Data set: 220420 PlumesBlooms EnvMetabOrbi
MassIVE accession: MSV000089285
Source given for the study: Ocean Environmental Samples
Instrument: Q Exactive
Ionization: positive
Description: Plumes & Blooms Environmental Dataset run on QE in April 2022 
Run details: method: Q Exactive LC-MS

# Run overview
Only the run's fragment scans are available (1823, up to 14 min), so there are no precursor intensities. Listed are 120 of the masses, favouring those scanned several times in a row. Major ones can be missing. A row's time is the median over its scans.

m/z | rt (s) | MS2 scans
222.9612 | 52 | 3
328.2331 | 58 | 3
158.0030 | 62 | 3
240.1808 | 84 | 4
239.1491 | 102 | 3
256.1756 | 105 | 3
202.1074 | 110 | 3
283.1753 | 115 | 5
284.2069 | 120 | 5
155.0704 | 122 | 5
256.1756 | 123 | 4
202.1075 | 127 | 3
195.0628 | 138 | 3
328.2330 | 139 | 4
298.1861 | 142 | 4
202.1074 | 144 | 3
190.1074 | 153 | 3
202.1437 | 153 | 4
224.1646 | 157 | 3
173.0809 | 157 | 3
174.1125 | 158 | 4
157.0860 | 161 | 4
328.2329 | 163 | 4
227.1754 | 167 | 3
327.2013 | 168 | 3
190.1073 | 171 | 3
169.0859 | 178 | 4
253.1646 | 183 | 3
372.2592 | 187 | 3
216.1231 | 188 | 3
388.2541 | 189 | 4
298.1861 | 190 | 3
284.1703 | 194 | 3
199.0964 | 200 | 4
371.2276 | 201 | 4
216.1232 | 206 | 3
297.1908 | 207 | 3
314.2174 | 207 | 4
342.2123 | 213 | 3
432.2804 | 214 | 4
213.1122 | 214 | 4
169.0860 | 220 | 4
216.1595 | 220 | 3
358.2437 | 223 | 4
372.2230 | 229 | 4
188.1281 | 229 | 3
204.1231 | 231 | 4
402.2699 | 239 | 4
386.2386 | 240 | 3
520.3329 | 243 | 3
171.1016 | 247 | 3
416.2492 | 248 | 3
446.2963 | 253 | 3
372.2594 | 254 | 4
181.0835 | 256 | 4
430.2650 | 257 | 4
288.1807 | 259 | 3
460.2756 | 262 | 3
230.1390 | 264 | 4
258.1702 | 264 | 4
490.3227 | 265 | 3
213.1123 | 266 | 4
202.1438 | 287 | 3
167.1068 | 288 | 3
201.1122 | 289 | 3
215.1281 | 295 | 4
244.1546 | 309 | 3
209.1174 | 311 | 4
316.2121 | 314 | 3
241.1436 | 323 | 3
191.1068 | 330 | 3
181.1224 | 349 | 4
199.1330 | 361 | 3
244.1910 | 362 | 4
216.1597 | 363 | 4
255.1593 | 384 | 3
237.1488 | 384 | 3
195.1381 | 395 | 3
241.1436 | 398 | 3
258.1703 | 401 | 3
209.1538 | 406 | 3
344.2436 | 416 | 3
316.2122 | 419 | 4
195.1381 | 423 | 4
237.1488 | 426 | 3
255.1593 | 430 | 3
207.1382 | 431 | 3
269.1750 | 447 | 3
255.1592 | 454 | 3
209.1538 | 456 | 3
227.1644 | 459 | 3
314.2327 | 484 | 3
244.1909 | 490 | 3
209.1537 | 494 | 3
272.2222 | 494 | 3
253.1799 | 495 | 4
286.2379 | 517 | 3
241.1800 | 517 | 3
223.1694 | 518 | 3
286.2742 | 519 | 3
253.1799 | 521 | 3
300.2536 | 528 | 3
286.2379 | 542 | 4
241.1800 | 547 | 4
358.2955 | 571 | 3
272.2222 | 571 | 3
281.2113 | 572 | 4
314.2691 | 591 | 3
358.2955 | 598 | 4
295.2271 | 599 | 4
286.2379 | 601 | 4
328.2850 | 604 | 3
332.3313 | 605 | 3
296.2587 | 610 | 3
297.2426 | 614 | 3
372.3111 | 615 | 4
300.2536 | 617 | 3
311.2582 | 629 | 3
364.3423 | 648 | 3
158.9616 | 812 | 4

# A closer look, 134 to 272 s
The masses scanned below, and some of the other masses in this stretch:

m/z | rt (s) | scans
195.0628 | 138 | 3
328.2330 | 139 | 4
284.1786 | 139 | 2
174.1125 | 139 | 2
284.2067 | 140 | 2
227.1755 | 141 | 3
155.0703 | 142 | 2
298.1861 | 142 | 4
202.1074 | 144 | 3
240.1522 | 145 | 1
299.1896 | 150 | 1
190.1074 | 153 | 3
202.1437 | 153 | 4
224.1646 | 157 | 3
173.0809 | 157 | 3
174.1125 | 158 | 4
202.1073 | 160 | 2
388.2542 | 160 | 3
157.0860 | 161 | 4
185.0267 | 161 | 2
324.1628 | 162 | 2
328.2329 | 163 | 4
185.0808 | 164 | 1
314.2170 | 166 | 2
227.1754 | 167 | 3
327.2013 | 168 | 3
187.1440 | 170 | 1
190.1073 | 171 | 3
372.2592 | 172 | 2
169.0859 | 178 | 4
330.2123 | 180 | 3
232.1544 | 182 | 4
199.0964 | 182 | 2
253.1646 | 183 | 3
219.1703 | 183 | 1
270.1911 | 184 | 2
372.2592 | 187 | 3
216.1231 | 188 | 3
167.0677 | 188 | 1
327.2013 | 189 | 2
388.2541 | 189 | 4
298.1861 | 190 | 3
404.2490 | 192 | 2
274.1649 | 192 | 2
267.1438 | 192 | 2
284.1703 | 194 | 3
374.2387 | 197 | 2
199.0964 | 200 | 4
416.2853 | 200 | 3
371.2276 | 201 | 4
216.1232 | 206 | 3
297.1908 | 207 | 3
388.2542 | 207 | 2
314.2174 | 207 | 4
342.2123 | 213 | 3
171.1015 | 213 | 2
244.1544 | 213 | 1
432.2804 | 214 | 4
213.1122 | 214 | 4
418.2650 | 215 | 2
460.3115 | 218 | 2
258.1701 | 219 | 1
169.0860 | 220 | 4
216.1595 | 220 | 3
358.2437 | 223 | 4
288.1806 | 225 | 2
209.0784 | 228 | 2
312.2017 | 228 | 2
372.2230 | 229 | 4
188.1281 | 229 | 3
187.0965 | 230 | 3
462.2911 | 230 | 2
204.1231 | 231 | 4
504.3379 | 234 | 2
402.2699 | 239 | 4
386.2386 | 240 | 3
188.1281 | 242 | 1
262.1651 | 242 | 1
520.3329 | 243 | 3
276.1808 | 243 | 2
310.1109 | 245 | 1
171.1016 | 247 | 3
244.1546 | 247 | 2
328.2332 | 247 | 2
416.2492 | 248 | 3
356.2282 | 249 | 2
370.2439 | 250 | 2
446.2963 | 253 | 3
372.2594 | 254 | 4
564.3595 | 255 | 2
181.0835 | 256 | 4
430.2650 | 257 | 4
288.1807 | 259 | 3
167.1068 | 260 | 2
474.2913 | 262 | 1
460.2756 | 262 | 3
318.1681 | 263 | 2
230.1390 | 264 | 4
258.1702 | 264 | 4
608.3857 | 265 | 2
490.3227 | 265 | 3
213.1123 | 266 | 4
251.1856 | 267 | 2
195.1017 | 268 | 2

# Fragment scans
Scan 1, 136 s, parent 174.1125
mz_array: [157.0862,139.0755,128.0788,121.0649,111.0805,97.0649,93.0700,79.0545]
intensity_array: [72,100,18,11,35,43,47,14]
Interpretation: C8H16NO3+; most likely C8H12O3 as [M+NH4]+. No structure assigned.
Peaks:
  79.0545: C6H7+
  93.0700: C7H9+
  97.0649: C6H9O+ (loss of C2H7NO2)
  111.0805: C7H11O+ (loss of CH5NO2)
  121.0649: C8H9O+ (loss of 2 H2O + NH3)
  139.0755: C8H11O2+ (loss of H2O + NH3)
  157.0862: C8H13O3+ (loss of NH3)

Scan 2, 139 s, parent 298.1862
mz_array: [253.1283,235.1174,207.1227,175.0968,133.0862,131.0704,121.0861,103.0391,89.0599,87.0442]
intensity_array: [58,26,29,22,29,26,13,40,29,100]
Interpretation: C12H28NO7+; most likely C12H24O7 as [M+NH4]+. No structure assigned. Class: Carboxylic acids and derivatives.
Peaks:
  87.0442: C4H7O2+
  89.0599: C4H9O2+
  103.0391: C4H7O3+
  131.0704: C6H11O3+
  207.1227: C9H19O5+ (loss of C3H9NO2)
  235.1174: C10H19O6+
  253.1283: C10H21O7+ (loss of C2H7N)
Candidates for C12H24O7 [M+NH4]+, with the chance of each:
  CCOC(=O)COCCOCCOCCOCCO, p=48%
  other, p=52%

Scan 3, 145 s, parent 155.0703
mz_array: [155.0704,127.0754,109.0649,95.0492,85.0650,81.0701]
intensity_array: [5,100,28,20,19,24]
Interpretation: The ion is C8H11O3+.
Peaks:
  81.0701: C6H9+ (loss of C2H2O3)
  85.0650: C5H9O+ (loss of C3H2O2)
  95.0492: C6H7O+ (loss of C2H4O2)
  109.0649: C7H9O+ (loss of CH2O2)
  127.0754: C7H11O2+ (loss of CO)
  155.0704: C8H11O3+ precursor

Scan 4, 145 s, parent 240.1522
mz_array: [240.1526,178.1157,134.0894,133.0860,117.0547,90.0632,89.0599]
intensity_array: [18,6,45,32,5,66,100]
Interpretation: [M+H]+ of C10H22O6, probably pentaethylene glycol, OCCOCCOCCOCCOCCO. Class: Organooxygen compounds. The selected precursor is its M+1 isotope peak.

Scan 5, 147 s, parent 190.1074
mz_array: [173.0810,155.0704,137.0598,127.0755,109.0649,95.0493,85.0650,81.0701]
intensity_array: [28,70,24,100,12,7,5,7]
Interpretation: The ion is C8H16NO4+.
Peaks:
  81.0701: C6H9+
  85.0650: C5H9O+
  95.0493: C6H7O+
  109.0649: C7H9O+
  127.0755: C7H11O2+ (loss of CH5NO2)
  137.0598: C8H9O2+ (loss of 2 H2O + NH3)
  155.0704: C8H11O3+ (loss of H2O + NH3)
  173.0810: C8H13O4+ (loss of NH3)

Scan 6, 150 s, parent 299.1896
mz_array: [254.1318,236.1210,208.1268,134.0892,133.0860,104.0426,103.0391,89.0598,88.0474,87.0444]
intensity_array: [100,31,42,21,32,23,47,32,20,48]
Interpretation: The ion is C12H28NO7+. The selected precursor is its M+1 isotope peak.

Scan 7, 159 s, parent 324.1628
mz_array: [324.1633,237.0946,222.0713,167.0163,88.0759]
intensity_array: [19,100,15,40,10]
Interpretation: Ion formula probably C17H26NO3S+.
Peaks:
  88.0759: C4H10NO+
  167.0163: C8H7O2S+
  222.0713: C12H14O2S+•
  237.0946: C13H17O2S+ (loss of C4H9NO)
  324.1633: C17H26NO3S+ precursor
Candidates for C17H25NO3S [M+H]+, with the chance of each:
  CS(=O)c1ccc(C(=O)CCC(C)(C)N2CCOCC2)cc1 (in silico), p=14%
  other, p=86%

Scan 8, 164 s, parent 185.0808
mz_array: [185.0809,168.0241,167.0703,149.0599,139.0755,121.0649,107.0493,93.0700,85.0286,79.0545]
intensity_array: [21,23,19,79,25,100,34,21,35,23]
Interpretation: The ion is C9H13O4+.
Peaks:
  79.0545: C6H7+
  85.0286: C4H5O2+
  93.0700: C7H9+ (loss of C2H4O4)
  107.0493: C7H7O+ (loss of C2H6O3)
  121.0649: C8H9O+ (loss of CH2O2 + H2O)
  139.0755: C8H11O2+ (loss of CH2O2)
  149.0599: C9H9O2+ (loss of 2 H2O)
  167.0703: C9H11O3+ (loss of H2O)
  185.0809: C9H13O4+ precursor

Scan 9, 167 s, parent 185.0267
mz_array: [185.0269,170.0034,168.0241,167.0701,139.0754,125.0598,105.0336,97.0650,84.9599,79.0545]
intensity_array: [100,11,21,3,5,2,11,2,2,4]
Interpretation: Ion formula probably C8H9O3S+.
Peaks:
  79.0545: C6H7+
  97.0650: C6H9O+ (loss of C2O2S)
  105.0336: C7H5O+ (loss of CH4O2S)
  125.0598: C7H9O2+ (loss of COS)
  168.0241: C8H8O2S+•
  170.0034: C7H6O3S+•
  185.0269: C8H9O3S+ precursor

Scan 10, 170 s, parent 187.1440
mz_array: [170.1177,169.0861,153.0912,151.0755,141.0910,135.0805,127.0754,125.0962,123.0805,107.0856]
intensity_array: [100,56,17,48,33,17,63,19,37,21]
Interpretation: Ion formula probably C9H19N2O2+. The call may need more than this one scan.
Peaks:
  107.0856: C8H11+
  123.0805: C8H11O+
  125.0962: C8H13O+ (loss of CH6N2O)
  127.0754: C7H11O2+ (loss of C2H8N2)
  141.0910: C8H13O2+ (loss of CH6N2)
  170.1177: C9H16NO2+ (loss of NH3)
Candidates for C9H18N2O2 [M+H]+, with the chance of each:
  nonanediamide, NC(=O)CCCCCCCC(N)=O, p=27%
  other, p=73%

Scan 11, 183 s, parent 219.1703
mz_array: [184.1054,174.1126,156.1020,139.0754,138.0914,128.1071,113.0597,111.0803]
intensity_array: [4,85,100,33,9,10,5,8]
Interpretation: C10H23N2O3+; most likely C10H19NO3 as [M+NH4]+. No structure assigned.
Peaks:
  111.0803: C7H11O+
  113.0597: C6H9O2+
  128.1071: C7H14NO+ (loss of C3H9NO2)
  138.0914: C8H12NO+
  156.1020: C8H14NO2+
  174.1126: C8H16NO3+ (loss of C2H7N)

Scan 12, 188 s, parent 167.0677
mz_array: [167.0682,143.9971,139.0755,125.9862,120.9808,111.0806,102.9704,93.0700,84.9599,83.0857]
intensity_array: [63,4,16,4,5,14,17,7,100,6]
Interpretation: Low-mass fragments fit 111.0806 C7H11O+, 83.0857 C6H11+.

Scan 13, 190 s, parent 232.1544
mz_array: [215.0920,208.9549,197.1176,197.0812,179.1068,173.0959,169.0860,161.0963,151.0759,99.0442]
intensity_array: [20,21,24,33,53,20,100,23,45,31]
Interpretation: C11H22NO4+; most likely C11H18O4 as [M+NH4]+. No structure assigned.
Peaks:
  99.0442: C5H7O2+
  151.0759: C9H11O2+
  161.0963: C11H13O+
  169.0860: C9H13O3+
  179.1068: C11H15O2+ (loss of 2 H2O + NH3)
  197.1176: C11H17O3+ (loss of H2O + NH3)

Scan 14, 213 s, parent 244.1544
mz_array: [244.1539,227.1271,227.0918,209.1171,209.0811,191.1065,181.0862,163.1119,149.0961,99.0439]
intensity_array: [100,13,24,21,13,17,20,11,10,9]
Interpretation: C12H22NO4+; most likely C12H18O4 as [M+NH4]+. No structure assigned.
Peaks:
  99.0439: C5H7O2+
  149.0961: C10H13O+
  163.1119: C11H15O+
  181.0862: C10H13O3+
  191.1065: C12H15O2+ (loss of 2 H2O + NH3)
  209.1171: C12H17O3+ (loss of H2O + NH3)
  227.1271: C12H19O4+ (loss of NH3)
  244.1539: C12H22NO4+ precursor

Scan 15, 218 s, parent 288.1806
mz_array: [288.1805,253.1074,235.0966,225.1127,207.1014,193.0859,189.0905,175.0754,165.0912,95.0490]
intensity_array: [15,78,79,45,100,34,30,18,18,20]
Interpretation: C14H26NO5+; most likely C14H22O5 as [M+NH4]+. No structure assigned.
Peaks:
  95.0490: C6H7O+
  175.0754: C11H11O2+
  189.0905: C12H13O2+
  193.0859: C11H13O3+
  207.1014: C12H15O3+
  225.1127: C12H17O4+
  288.1805: C14H26NO5+ precursor

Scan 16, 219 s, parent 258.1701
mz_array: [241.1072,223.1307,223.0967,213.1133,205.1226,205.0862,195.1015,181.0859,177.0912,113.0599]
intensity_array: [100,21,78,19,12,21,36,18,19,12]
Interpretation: Ion formula probably C13H24NO4+. Much of the strong signal is not assigned to this ion.

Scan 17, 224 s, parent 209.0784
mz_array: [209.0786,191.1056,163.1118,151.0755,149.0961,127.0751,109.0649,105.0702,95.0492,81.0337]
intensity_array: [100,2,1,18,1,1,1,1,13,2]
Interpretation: Ion formula probably C9H14NaO4+.
Peaks:
  81.0337: C5H5O+
  95.0492: C6H7O+
  105.0702: C8H9+
  109.0649: C7H9O+
  127.0751: C7H11O2+ (loss of C2H3NaO2)
  151.0755: C9H11O2+
  209.0786: C9H14NaO4+ precursor

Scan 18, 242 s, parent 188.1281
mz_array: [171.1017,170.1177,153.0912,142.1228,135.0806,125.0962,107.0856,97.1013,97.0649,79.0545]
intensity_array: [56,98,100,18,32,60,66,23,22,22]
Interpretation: [M+H]+ of C9H17NO3; best candidate, uncertain: 9-amino-9-oxononanoic acid, NC(=O)CCCCCCCC(=O)O. Class: Fatty Acyls.
Peaks:
  79.0545: C6H7+
  97.0649: C6H9O+ (loss of C3H9NO2)
  97.1013: C7H13+ (loss of C2H5NO3)
  107.0856: C8H11+
  125.0962: C8H13O+ (loss of CH5NO2)
  135.0806: C9H11O+ (loss of 2 H2O + NH3)
  142.1228: C8H16NO+ (loss of CH2O2)
  153.0912: C9H13O2+ (loss of H2O + NH3)
  170.1177: C9H16NO2+ (loss of H2O)
  171.1017: C9H15O3+ (loss of NH3)
Candidates for C9H17NO3 [M+H]+, with the chance of each:
  9-amino-9-oxononanoic acid, NC(=O)CCCCCCCC(=O)O, p=52%
  8-amino-7-oxononanoic acid, CC(N)C(=O)CCCCCC(=O)O, p=7%
  8-amino-2-methyl-8-oxooctanoic acid, CC(CCCCCC(N)=O)C(=O)O, p=5%
  other, p=36%

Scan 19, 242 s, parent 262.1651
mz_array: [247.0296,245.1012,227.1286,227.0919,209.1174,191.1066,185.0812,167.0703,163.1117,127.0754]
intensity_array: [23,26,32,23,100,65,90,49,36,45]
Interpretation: Ion formula probably C12H24NO5+.
Peaks:
  127.0754: C7H11O2+
  163.1117: C11H15O+
  167.0703: C9H11O3+
  185.0812: C9H13O4+
  191.1066: C12H15O2+
  209.1174: C12H17O3+ (loss of 2 H2O + NH3)
  227.1286: C12H19O4+ (loss of H2O + NH3)

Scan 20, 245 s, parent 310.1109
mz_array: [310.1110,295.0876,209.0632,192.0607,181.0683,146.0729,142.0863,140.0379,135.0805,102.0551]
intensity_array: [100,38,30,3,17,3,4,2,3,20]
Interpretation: C15H20NO4S+; most likely C15H19NO4S as [M+H]+. No structure assigned.
Peaks:
  102.0551: C4H8NO2+
  135.0805: C9H11O+
  140.0379: C3H10NO3S+
  142.0863: C7H12NO2+
  181.0683: C10H13OS+
  209.0632: C11H13O2S+
  295.0876: C14H17NO4S+•
  310.1110: C15H20NO4S+ precursor

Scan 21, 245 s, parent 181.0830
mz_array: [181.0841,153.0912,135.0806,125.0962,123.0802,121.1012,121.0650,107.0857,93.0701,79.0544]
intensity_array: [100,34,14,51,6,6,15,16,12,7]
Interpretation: Ion formula probably C8H14NaO3+. This scan alone may not settle the call.
Peaks:
  79.0544: C6H7+
  93.0701: C7H9+
  107.0857: C8H11+
  121.0650: C8H9O+
  123.0802: C8H11O+
  181.0841: C8H14NaO3+ precursor

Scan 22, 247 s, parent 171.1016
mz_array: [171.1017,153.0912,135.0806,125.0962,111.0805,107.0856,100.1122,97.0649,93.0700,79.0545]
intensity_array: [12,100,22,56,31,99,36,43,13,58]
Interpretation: Elutes with scan 18, and together they fit one molecule, C9H17NO3, as [M+H]+ there and [M+H-NH3]+ here. So this ion is probably C9H15O3+.
Peaks:
  79.0545: C6H7+ (loss of C3H8O3)
  93.0700: C7H9+ (loss of C2H6O3)
  97.0649: C6H9O+ (loss of C3H6O2)
  107.0856: C8H11+ (loss of CH2O2 + H2O)
  111.0805: C7H11O+ (loss of C2H4O2)
  125.0962: C8H13O+ (loss of CH2O2)
  135.0806: C9H11O+ (loss of 2 H2O)
  153.0912: C9H13O2+ (loss of H2O)
  171.1017: C9H15O3+ precursor

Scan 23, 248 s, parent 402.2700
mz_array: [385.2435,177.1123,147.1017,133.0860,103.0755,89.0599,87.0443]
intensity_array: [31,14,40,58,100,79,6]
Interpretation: [M+NH4]+ of C17H36O9, probably COCCOCCOCCOCCOCCOCCOCCOCCO. Class: Organooxygen compounds.
Peaks:
  87.0443: C4H7O2+
  89.0599: C4H9O2+
  103.0755: C5H11O2+
  147.1017: C7H15O3+
  177.1123: C8H17O4+
  385.2435: C17H37O9+ (loss of NH3)
Candidates for C17H36O9 [M+NH4]+, with the chance of each:
  COCCOCCOCCOCCOCCOCCOCCOCCO, p=77%
  other, p=23%

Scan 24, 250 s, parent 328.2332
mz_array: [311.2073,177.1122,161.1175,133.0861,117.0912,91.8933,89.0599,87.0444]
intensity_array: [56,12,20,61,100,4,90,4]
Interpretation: [M+NH4]+ of C14H30O7, probably CCOCCOCCOCCOCCOCCOCCO. Class: Organooxygen compounds.
Peaks:
  87.0444: C4H7O2+
  89.0599: C4H9O2+
  117.0912: C6H13O2+
  161.1175: C8H17O3+
  177.1122: C8H17O4+
  311.2073: C14H31O7+ (loss of NH3)
Candidates for C14H30O7 [M+NH4]+, with the chance of each:
  CCOCCOCCOCCOCCOCCOCCO, p=73%
  other, p=27%

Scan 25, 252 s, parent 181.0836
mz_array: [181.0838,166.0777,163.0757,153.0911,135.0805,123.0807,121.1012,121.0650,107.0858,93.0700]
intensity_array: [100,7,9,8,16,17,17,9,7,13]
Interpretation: Ion formula probably C8H14NaO3+.
Peaks:
  93.0700: C7H9+
  107.0858: C8H11+
  121.0650: C8H9O+
  123.0807: C8H11O+
  181.0838: C8H14NaO3+ precursor

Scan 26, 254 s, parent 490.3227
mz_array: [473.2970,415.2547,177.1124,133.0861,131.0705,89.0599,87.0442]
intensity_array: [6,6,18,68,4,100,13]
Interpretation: [M+NH4]+ of C21H44O11, probably COCCOCCOCCOCCOCCOCCOCCOCCOCCOCCO. Class: Organooxygen compounds.
Peaks:
  87.0442: C4H7O2+
  89.0599: C4H9O2+
  131.0705: C6H11O3+
  177.1124: C8H17O4+
  415.2547: C18H39O10+ (loss of C3H9NO)
  473.2970: C21H45O11+ (loss of NH3)
Candidates for C21H44O11 [M+NH4]+, with the chance of each:
  COCCOCCOCCOCCOCCOCCOCCOCCOCCOCCO, p=72%
  other, p=28%

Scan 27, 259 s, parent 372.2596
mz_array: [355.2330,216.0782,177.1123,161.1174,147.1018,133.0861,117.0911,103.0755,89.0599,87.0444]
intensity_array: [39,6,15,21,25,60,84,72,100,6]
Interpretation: C16H38NO8+; most likely C16H34O8 as [M+NH4]+. No structure assigned. This scan alone may not settle the call.
Peaks:
  87.0444: C4H7O2+
  89.0599: C4H9O2+
  103.0755: C5H11O2+
  117.0911: C6H13O2+
  147.1018: C7H15O3+
  161.1174: C8H17O3+
  177.1123: C8H17O4+
  355.2330: C16H35O8+ (loss of NH3)

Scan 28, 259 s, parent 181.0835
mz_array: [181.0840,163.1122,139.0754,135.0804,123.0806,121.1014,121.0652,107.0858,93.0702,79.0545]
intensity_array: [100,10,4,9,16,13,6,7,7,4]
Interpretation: Ion formula probably C8H14NaO3+.
Peaks:
  79.0545: C6H7+
  93.0702: C7H9+
  107.0858: C8H11+
  121.0652: C8H9O+
  123.0806: C8H11O+
  139.0754: C8H11O2+
  181.0840: C8H14NaO3+ precursor

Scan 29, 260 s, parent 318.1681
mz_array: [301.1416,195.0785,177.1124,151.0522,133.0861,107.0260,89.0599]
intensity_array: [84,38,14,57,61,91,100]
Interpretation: [M+NH4]+ of C12H25ClO6; best candidate, uncertain: OCCOCCOCCOCCOCCOCCCl.
Peaks:
  89.0599: C4H9O2+
  107.0260: C4H8ClO+
  151.0522: C6H12ClO2+
  301.1416: C12H26ClO6+ (loss of NH3)
Candidates for C12H25ClO6 [M+NH4]+, with the chance of each:
  OCCOCCOCCOCCOCCOCCCl, p=55%
  other, p=45%

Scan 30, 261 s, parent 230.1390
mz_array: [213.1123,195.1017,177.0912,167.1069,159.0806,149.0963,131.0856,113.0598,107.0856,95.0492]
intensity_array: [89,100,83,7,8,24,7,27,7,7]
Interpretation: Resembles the [M+NH4]+ spectrum of Isolactarorufin (CC1(C)CC2C(C1)C(C)(O)C13CC1(COC3=O)C2O, m/z 284.1856); the precursor differs by -C4H6. That gives C11H16O4 ([M+NH4]+). The formula is firmer than the structure.
Peaks:
  95.0492: C6H7O+
  107.0856: C8H11+
  131.0856: C10H11+
  149.0963: C10H13O+
  159.0806: C11H11O+
  167.1069: C10H15O2+ (loss of CH5NO2)
  177.0912: C11H13O2+ (loss of 2 H2O + NH3)
  195.1017: C11H15O3+ (loss of H2O + NH3)
  213.1123: C11H17O4+ (loss of NH3)

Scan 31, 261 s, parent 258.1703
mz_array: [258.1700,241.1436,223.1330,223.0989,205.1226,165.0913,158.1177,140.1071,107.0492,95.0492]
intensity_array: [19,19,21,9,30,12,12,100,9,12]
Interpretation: The ion is C13H24NO4+.
Peaks:
  95.0492: C6H7O+
  107.0492: C7H7O+
  140.1071: C8H14NO+
  158.1177: C8H16NO2+
  165.0913: C10H13O2+
  205.1226: C13H17O2+ (loss of 2 H2O + NH3)
  223.1330: C13H19O3+ (loss of H2O + NH3)
  241.1436: C13H21O4+ (loss of NH3)
  258.1700: C13H24NO4+ precursor

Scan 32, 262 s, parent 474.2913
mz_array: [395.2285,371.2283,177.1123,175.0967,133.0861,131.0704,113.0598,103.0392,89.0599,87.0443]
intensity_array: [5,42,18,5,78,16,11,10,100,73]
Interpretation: C20H44NO11+; most likely C20H40O11 as [M+NH4]+. No structure assigned.
Peaks:
  87.0443: C4H7O2+
  89.0599: C4H9O2+
  103.0392: C4H7O3+
  113.0598: C6H9O2+
  131.0704: C6H11O3+
  175.0967: C8H15O4+
  177.1123: C8H17O4+
  371.2283: C16H35O9+
  395.2285: C18H35O9+
Candidates for C20H40O11 [M+NH4]+, with the chance of each:
  O=C(O)CCCOCCOCCOCCOCCOCCOCCOCCOCCO (in silico), p=7%
  COC(=O)CCOCCOCCOCCOCCOCCOCCOCCOCCO, p=6%
  other, p=87%

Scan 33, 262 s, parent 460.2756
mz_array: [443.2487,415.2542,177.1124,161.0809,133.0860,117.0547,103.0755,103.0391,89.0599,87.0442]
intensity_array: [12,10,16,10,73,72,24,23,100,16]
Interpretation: [M+NH4]+ of C19H38O11, probably COC(=O)COCCOCCOCCOCCOCCOCCOCCOCCO. Class: Carboxylic acids and derivatives.
Peaks:
  87.0442: C4H7O2+
  89.0599: C4H9O2+
  103.0391: C4H7O3+
  103.0755: C5H11O2+
  117.0547: C5H9O3+
  161.0809: C7H13O4+
  177.1124: C8H17O4+
  415.2542: C18H39O10+ (loss of CH3NO)
  443.2487: C19H39O11+ (loss of NH3)
Candidates for C19H38O11 [M+NH4]+, with the chance of each:
  COC(=O)COCCOCCOCCOCCOCCOCCOCCOCCO, p=72%
  O=C(O)CCOCCOCCOCCOCCOCCOCCOCCOCCO, p=5%
  other, p=23%

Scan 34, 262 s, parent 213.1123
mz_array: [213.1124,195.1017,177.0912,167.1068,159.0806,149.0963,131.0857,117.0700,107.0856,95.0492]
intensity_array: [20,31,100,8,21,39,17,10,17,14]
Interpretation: Elutes with scan 30, and together they fit one molecule, C11H16O4, as [M+NH4]+ there and [M+H]+ here. The ion is then C11H17O4+.
Peaks:
  95.0492: C6H7O+
  107.0856: C8H11+
  117.0700: C9H9+
  131.0857: C10H11+
  149.0963: C10H13O+ (loss of CH2O2 + H2O)
  159.0806: C11H11O+ (loss of 3 H2O)
  167.1068: C10H15O2+ (loss of CH2O2)
  177.0912: C11H13O2+ (loss of 2 H2O)
  195.1017: C11H15O3+ (loss of H2O)
  213.1124: C11H17O4+ precursor

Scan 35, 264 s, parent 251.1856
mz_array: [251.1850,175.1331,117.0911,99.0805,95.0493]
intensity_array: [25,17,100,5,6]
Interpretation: C12H27O5+; most likely C12H26O5 as [M+H]+. No structure assigned. Class: Organooxygen compounds.
Peaks:
  95.0493: C6H7O+
  99.0805: C6H11O+
  117.0911: C6H13O2+
  175.1331: C9H19O3+ (loss of C3H8O2)
  251.1850: C12H27O5+ precursor
Candidates for C12H26O5 [M+H]+, with the chance of each:
  CC(O)COCC(C)OC(C)COCC(C)O, p=29%
  Tetrapropylene glycol, CC(O)COC(C)COC(C)COC(C)CO, p=18%
  CC(O)COC(C)COCC(C)OCC(C)O, p=17%
  1-[2-[2-(2-hydroxypropoxy)propoxy]propoxy]propan-2-ol, CC(O)COCC(C)OCC(C)OCC(C)O, p=9%
  3-[3-[3-(3-hydroxypropoxy)propoxy]propoxy]propan-1-ol, OCCCOCCCOCCCOCCCO, p=9%
  other, p=18%

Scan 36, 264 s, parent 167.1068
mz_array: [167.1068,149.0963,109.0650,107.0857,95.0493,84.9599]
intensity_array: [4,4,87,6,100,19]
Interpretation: The ion is C10H15O2+.
Peaks:
  95.0493: C6H7O+ (loss of C4H8O)
  107.0857: C8H11+ (loss of C2H4O2)
  109.0650: C7H9O+ (loss of C3H6O)
  149.0963: C10H13O+ (loss of H2O)
  167.1068: C10H15O2+ precursor

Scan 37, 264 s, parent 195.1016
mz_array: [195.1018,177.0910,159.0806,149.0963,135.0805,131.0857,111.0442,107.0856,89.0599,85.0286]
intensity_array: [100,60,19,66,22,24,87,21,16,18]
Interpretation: Elutes with scan 30, and the two masses fit one molecule, C11H16O4, as [M+NH4]+ there and [M+H-H2O]+ here. That would make the ion C11H15O3+.
Peaks:
  85.0286: C4H5O2+
  107.0856: C8H11+ (loss of C3H4O3)
  111.0442: C6H7O2+ (loss of C5H8O)
  131.0857: C10H11+ (loss of CH2O2 + H2O)
  135.0805: C9H11O+ (loss of C2H4O2)
  149.0963: C10H13O+ (loss of CH2O2)
  159.0806: C11H11O+ (loss of 2 H2O)
  177.0910: C11H13O2+ (loss of H2O)
  195.1018: C11H15O3+ precursor

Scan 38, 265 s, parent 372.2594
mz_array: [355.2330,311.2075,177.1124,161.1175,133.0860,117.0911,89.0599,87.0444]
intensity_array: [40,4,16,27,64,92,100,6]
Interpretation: [M+NH4]+ of C16H34O8, probably CCOCCOCCOCCOCCOCCOCCOCCO. Class: Organooxygen compounds.
Peaks:
  87.0444: C4H7O2+
  89.0599: C4H9O2+
  117.0911: C6H13O2+
  161.1175: C8H17O3+
  177.1124: C8H17O4+
  311.2075: C14H31O7+ (loss of C2H7NO)
  355.2330: C16H35O8+ (loss of NH3)
Candidates for C16H34O8 [M+NH4]+, with the chance of each:
  CCOCCOCCOCCOCCOCCOCCOCCO, p=71%
  other, p=29%

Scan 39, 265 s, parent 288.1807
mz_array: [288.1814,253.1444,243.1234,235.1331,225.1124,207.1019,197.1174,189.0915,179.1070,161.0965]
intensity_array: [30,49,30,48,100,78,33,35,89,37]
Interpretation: C14H26NO5+; most likely C14H22O5 as [M+NH4]+. No structure assigned.
Peaks:
  161.0965: C11H13O+
  179.1070: C11H15O2+
  189.0915: C12H13O2+
  197.1174: C11H17O3+ (loss of C3H9NO2)
  207.1019: C12H15O3+
  225.1124: C12H17O4+
  235.1331: C14H19O3+ (loss of 2 H2O + NH3)
  243.1234: C12H19O5+ (loss of C2H7N)
  253.1444: C14H21O4+ (loss of H2O + NH3)
  288.1814: C14H26NO5+ precursor

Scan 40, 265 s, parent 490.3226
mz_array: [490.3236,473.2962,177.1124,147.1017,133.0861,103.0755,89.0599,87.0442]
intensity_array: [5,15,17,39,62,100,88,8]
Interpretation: [M+NH4]+ of C21H44O11, probably COCCOCCOCCOCCOCCOCCOCCOCCOCCOCCO. Class: Organooxygen compounds.
Peaks:
  87.0442: C4H7O2+
  89.0599: C4H9O2+
  103.0755: C5H11O2+
  147.1017: C7H15O3+
  177.1124: C8H17O4+
  473.2962: C21H45O11+ (loss of NH3)
  490.3236: C21H48NO11+ precursor
Candidates for C21H44O11 [M+NH4]+, with the chance of each:
  COCCOCCOCCOCCOCCOCCOCCOCCOCCOCCO, p=75%
  other, p=25%

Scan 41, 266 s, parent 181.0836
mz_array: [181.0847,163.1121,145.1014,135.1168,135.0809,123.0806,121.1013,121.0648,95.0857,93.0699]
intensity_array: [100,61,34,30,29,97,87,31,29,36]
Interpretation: Ion formula probably C8H14NaO3+.
Peaks:
  93.0699: C7H9+
  95.0857: C7H11+ (loss of CH3NaO3)
  121.0648: C8H9O+
  123.0806: C8H11O+
  181.0847: C8H14NaO3+ precursor

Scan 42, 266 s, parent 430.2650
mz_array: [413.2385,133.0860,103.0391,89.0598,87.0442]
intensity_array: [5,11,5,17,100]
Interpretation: C18H40NO10+; most likely C18H36O10 as [M+NH4]+. No structure assigned.
Peaks:
  87.0442: C4H7O2+
  89.0598: C4H9O2+
  103.0391: C4H7O3+
  413.2385: C18H37O10+ (loss of NH3)
Candidates for C18H36O10 [M+NH4]+, with the chance of each:
  CC(=O)OCCOCCOCCOCCOCCOCCOCCOCCO (in silico), p=19%
  OCCOCCOCCOC=COCCOCCOCCOCCOCCO, p=4%
  other, p=77%

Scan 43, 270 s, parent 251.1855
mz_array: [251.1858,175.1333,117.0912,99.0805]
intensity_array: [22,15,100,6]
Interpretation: C12H27O5+; most likely C12H26O5 as [M+H]+. No structure assigned. Class: Organooxygen compounds.
Peaks:
  99.0805: C6H11O+
  117.0912: C6H13O2+
  175.1333: C9H19O3+ (loss of C3H8O2)
  251.1858: C12H27O5+ precursor
Candidates for C12H26O5 [M+H]+, with the chance of each:
  CC(O)COCC(C)OC(C)COCC(C)O, p=29%
  Tetrapropylene glycol, CC(O)COC(C)COC(C)COC(C)CO, p=18%
  CC(O)COC(C)COCC(C)OCC(C)O, p=17%
  1-[2-[2-(2-hydroxypropoxy)propoxy]propoxy]propan-2-ol, CC(O)COCC(C)OCC(C)OCC(C)O, p=9%
  3-[3-[3-(3-hydroxypropoxy)propoxy]propoxy]propan-1-ol, OCCCOCCCOCCCOCCCO, p=9%
  other, p=18%

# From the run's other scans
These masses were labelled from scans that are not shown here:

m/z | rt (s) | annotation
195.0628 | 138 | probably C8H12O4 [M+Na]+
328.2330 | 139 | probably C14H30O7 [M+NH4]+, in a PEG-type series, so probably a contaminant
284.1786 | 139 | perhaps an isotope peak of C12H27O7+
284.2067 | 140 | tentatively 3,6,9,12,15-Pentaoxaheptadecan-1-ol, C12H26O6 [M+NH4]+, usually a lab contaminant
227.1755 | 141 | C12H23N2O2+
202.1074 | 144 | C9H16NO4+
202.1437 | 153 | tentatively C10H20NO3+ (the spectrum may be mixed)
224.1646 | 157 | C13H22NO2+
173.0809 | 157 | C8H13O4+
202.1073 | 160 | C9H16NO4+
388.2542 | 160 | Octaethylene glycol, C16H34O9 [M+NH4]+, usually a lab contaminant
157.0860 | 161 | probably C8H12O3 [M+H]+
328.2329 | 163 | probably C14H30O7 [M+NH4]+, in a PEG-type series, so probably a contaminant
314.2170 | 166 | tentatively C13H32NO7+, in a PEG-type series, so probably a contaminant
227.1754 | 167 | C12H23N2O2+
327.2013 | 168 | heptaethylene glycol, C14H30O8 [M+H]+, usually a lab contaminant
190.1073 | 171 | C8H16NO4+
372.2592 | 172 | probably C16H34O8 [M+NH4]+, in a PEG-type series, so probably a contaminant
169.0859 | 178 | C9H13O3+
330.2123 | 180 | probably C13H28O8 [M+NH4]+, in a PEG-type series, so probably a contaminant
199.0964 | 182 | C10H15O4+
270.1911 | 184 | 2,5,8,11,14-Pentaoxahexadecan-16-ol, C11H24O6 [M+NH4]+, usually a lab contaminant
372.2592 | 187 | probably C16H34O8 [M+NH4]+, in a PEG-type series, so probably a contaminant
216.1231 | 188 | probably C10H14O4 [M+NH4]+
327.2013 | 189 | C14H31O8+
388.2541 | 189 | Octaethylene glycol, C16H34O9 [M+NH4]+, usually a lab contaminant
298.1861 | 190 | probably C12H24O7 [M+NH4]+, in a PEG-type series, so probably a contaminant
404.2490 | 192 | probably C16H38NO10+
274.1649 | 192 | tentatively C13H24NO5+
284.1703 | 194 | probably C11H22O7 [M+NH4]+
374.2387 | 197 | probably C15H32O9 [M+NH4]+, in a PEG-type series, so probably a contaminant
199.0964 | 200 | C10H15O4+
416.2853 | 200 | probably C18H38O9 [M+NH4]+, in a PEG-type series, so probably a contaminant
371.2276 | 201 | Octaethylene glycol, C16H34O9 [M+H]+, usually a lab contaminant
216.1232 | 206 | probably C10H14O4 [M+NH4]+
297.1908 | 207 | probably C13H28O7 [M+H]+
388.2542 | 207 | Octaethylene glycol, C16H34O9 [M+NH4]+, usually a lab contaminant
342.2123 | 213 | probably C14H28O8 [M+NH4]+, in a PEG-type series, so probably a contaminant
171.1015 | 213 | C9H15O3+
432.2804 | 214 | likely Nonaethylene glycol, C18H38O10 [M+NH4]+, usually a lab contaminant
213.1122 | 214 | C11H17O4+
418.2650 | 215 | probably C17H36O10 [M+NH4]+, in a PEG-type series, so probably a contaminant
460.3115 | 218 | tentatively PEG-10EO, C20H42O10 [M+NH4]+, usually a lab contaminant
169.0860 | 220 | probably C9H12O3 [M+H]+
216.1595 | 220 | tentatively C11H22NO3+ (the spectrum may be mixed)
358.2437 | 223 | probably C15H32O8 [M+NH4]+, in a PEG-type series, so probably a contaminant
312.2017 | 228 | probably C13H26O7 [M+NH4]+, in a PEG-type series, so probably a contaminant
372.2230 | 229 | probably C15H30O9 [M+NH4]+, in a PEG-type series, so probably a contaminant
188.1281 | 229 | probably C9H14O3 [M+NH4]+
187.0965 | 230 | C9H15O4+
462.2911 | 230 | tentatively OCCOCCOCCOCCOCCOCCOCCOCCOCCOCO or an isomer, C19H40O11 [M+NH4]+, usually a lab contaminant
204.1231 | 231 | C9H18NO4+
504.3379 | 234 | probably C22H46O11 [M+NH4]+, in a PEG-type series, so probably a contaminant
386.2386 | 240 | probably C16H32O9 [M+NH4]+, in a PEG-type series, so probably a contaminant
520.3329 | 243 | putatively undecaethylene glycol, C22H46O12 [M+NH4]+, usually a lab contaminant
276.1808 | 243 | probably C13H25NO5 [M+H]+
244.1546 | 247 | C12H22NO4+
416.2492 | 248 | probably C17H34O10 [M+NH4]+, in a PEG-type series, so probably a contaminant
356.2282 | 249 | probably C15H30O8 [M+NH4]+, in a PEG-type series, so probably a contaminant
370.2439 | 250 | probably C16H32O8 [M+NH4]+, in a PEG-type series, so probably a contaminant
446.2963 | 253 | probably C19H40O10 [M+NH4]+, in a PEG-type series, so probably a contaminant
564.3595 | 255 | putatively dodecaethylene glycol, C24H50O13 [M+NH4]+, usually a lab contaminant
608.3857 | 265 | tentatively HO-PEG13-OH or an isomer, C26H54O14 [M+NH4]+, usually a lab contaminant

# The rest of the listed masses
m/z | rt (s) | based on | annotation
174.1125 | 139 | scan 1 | probably C8H12O3 [M+NH4]+
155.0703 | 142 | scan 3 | C8H11O3+
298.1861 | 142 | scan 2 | probably C12H24O7 [M+NH4]+
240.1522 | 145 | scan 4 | perhaps an isotope peak of C10H23O6+
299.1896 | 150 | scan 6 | perhaps an isotope peak of C12H28NO7+
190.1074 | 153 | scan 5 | C8H16NO4+
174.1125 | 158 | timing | probably [M+NH4]+ of the molecule that gives 157.0860 (C8H12O3)
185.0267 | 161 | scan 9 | tentatively C8H9O3S+
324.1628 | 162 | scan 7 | tentatively C17H26NO3S+
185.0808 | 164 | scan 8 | C9H13O4+
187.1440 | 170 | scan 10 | tentatively C9H19N2O2+
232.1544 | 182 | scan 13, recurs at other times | probably C11H18O4 [M+NH4]+ (perhaps background, or a peak's tail)
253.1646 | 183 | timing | probably [M+H]+ of the molecule that gives 270.1911 (2,5,8,11,14-Pentaoxahexadecan-16-ol), usually a lab contaminant
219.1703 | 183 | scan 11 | probably C10H19NO3 [M+NH4]+
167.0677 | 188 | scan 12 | unknown
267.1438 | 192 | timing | probably [M+H]+ of the molecule that gives 284.1703 (C11H22O7)
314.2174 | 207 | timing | probably [M+NH4]+ of the molecule that gives 297.1908 (C13H28O7)
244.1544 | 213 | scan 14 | probably C12H18O4 [M+NH4]+
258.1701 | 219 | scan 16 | tentatively C13H24NO4+ (the spectrum may be mixed)
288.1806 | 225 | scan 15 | probably C14H22O5 [M+NH4]+
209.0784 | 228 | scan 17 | tentatively C9H14NaO4+
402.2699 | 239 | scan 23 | likely COCCOCCOCCOCCOCCOCCOCCOCCO, C17H36O9 [M+NH4]+, usually a lab contaminant
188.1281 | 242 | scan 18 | tentatively 9-amino-9-oxononanoic acid, C9H17NO3 [M+H]+
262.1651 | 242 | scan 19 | tentatively C12H24NO5+
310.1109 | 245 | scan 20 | probably C15H19NO4S [M+H]+
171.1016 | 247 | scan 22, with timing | probably [M+H-NH3]+ of the molecule that gives 188.1281 (tentatively 9-amino-9-oxononanoic acid)
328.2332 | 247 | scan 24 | likely CCOCCOCCOCCOCCOCCOCCO, C14H30O7 [M+NH4]+, usually a lab contaminant
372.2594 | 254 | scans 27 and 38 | likely CCOCCOCCOCCOCCOCCOCCOCCO, C16H34O8 [M+NH4]+, usually a lab contaminant
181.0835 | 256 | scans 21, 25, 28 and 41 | tentatively C8H14NaO3+
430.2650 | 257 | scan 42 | probably C18H36O10 [M+NH4]+, in a PEG-type series, so probably a contaminant
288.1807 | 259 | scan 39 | probably C14H22O5 [M+NH4]+
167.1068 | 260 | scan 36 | C10H15O2+
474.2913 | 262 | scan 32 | probably C20H40O11 [M+NH4]+, in a PEG-type series, so probably a contaminant
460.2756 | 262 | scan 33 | likely COC(=O)COCCOCCOCCOCCOCCOCCOCCOCCO, C19H38O11 [M+NH4]+, usually a lab contaminant
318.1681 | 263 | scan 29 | tentatively OCCOCCOCCOCCOCCOCCCl, C12H25ClO6 [M+NH4]+, usually a lab contaminant
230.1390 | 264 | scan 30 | probably C11H16O4 [M+NH4]+
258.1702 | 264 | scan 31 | C13H24NO4+
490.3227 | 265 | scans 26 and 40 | likely COCCOCCOCCOCCOCCOCCOCCOCCOCCOCCO, C21H44O11 [M+NH4]+, usually a lab contaminant
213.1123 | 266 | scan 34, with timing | probably [M+H]+ of the molecule that gives 230.1390 (C11H16O4)
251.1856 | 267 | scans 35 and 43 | probably C12H26O5 [M+H]+
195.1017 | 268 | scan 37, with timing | probably [M+H-H2O]+ of the molecule that gives 230.1390 (C11H16O4)

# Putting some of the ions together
- At 161 s, 2 masses probably come from one molecule, C8H12O3: 157.0860 [M+H]+ and 174.1125 [M+NH4]+.
- At 184 s, 2 masses probably come from one molecule, 2,5,8,11,14-Pentaoxahexadecan-16-ol (C11H24O6), usually a lab contaminant: 270.1911 [M+NH4]+ and 253.1646 [M+H]+.
- At 194 s, 2 masses probably come from one molecule, C11H22O7: 284.1703 [M+NH4]+ and 267.1438 [M+H]+.
- At 207 s, 2 masses probably come from one molecule, C13H28O7: 297.1908 [M+H]+ and 314.2174 [M+NH4]+.
- At 242 s, 2 masses probably come from one molecule, tentatively 9-amino-9-oxononanoic acid (C9H17NO3): 188.1281 [M+H]+ and 171.1016 [M+H-NH3]+.
- At 264 s, 3 masses probably come from one molecule, C11H16O4: 230.1390 [M+NH4]+, 213.1123 [M+H]+ and 195.1017 [M+H-H2O]+.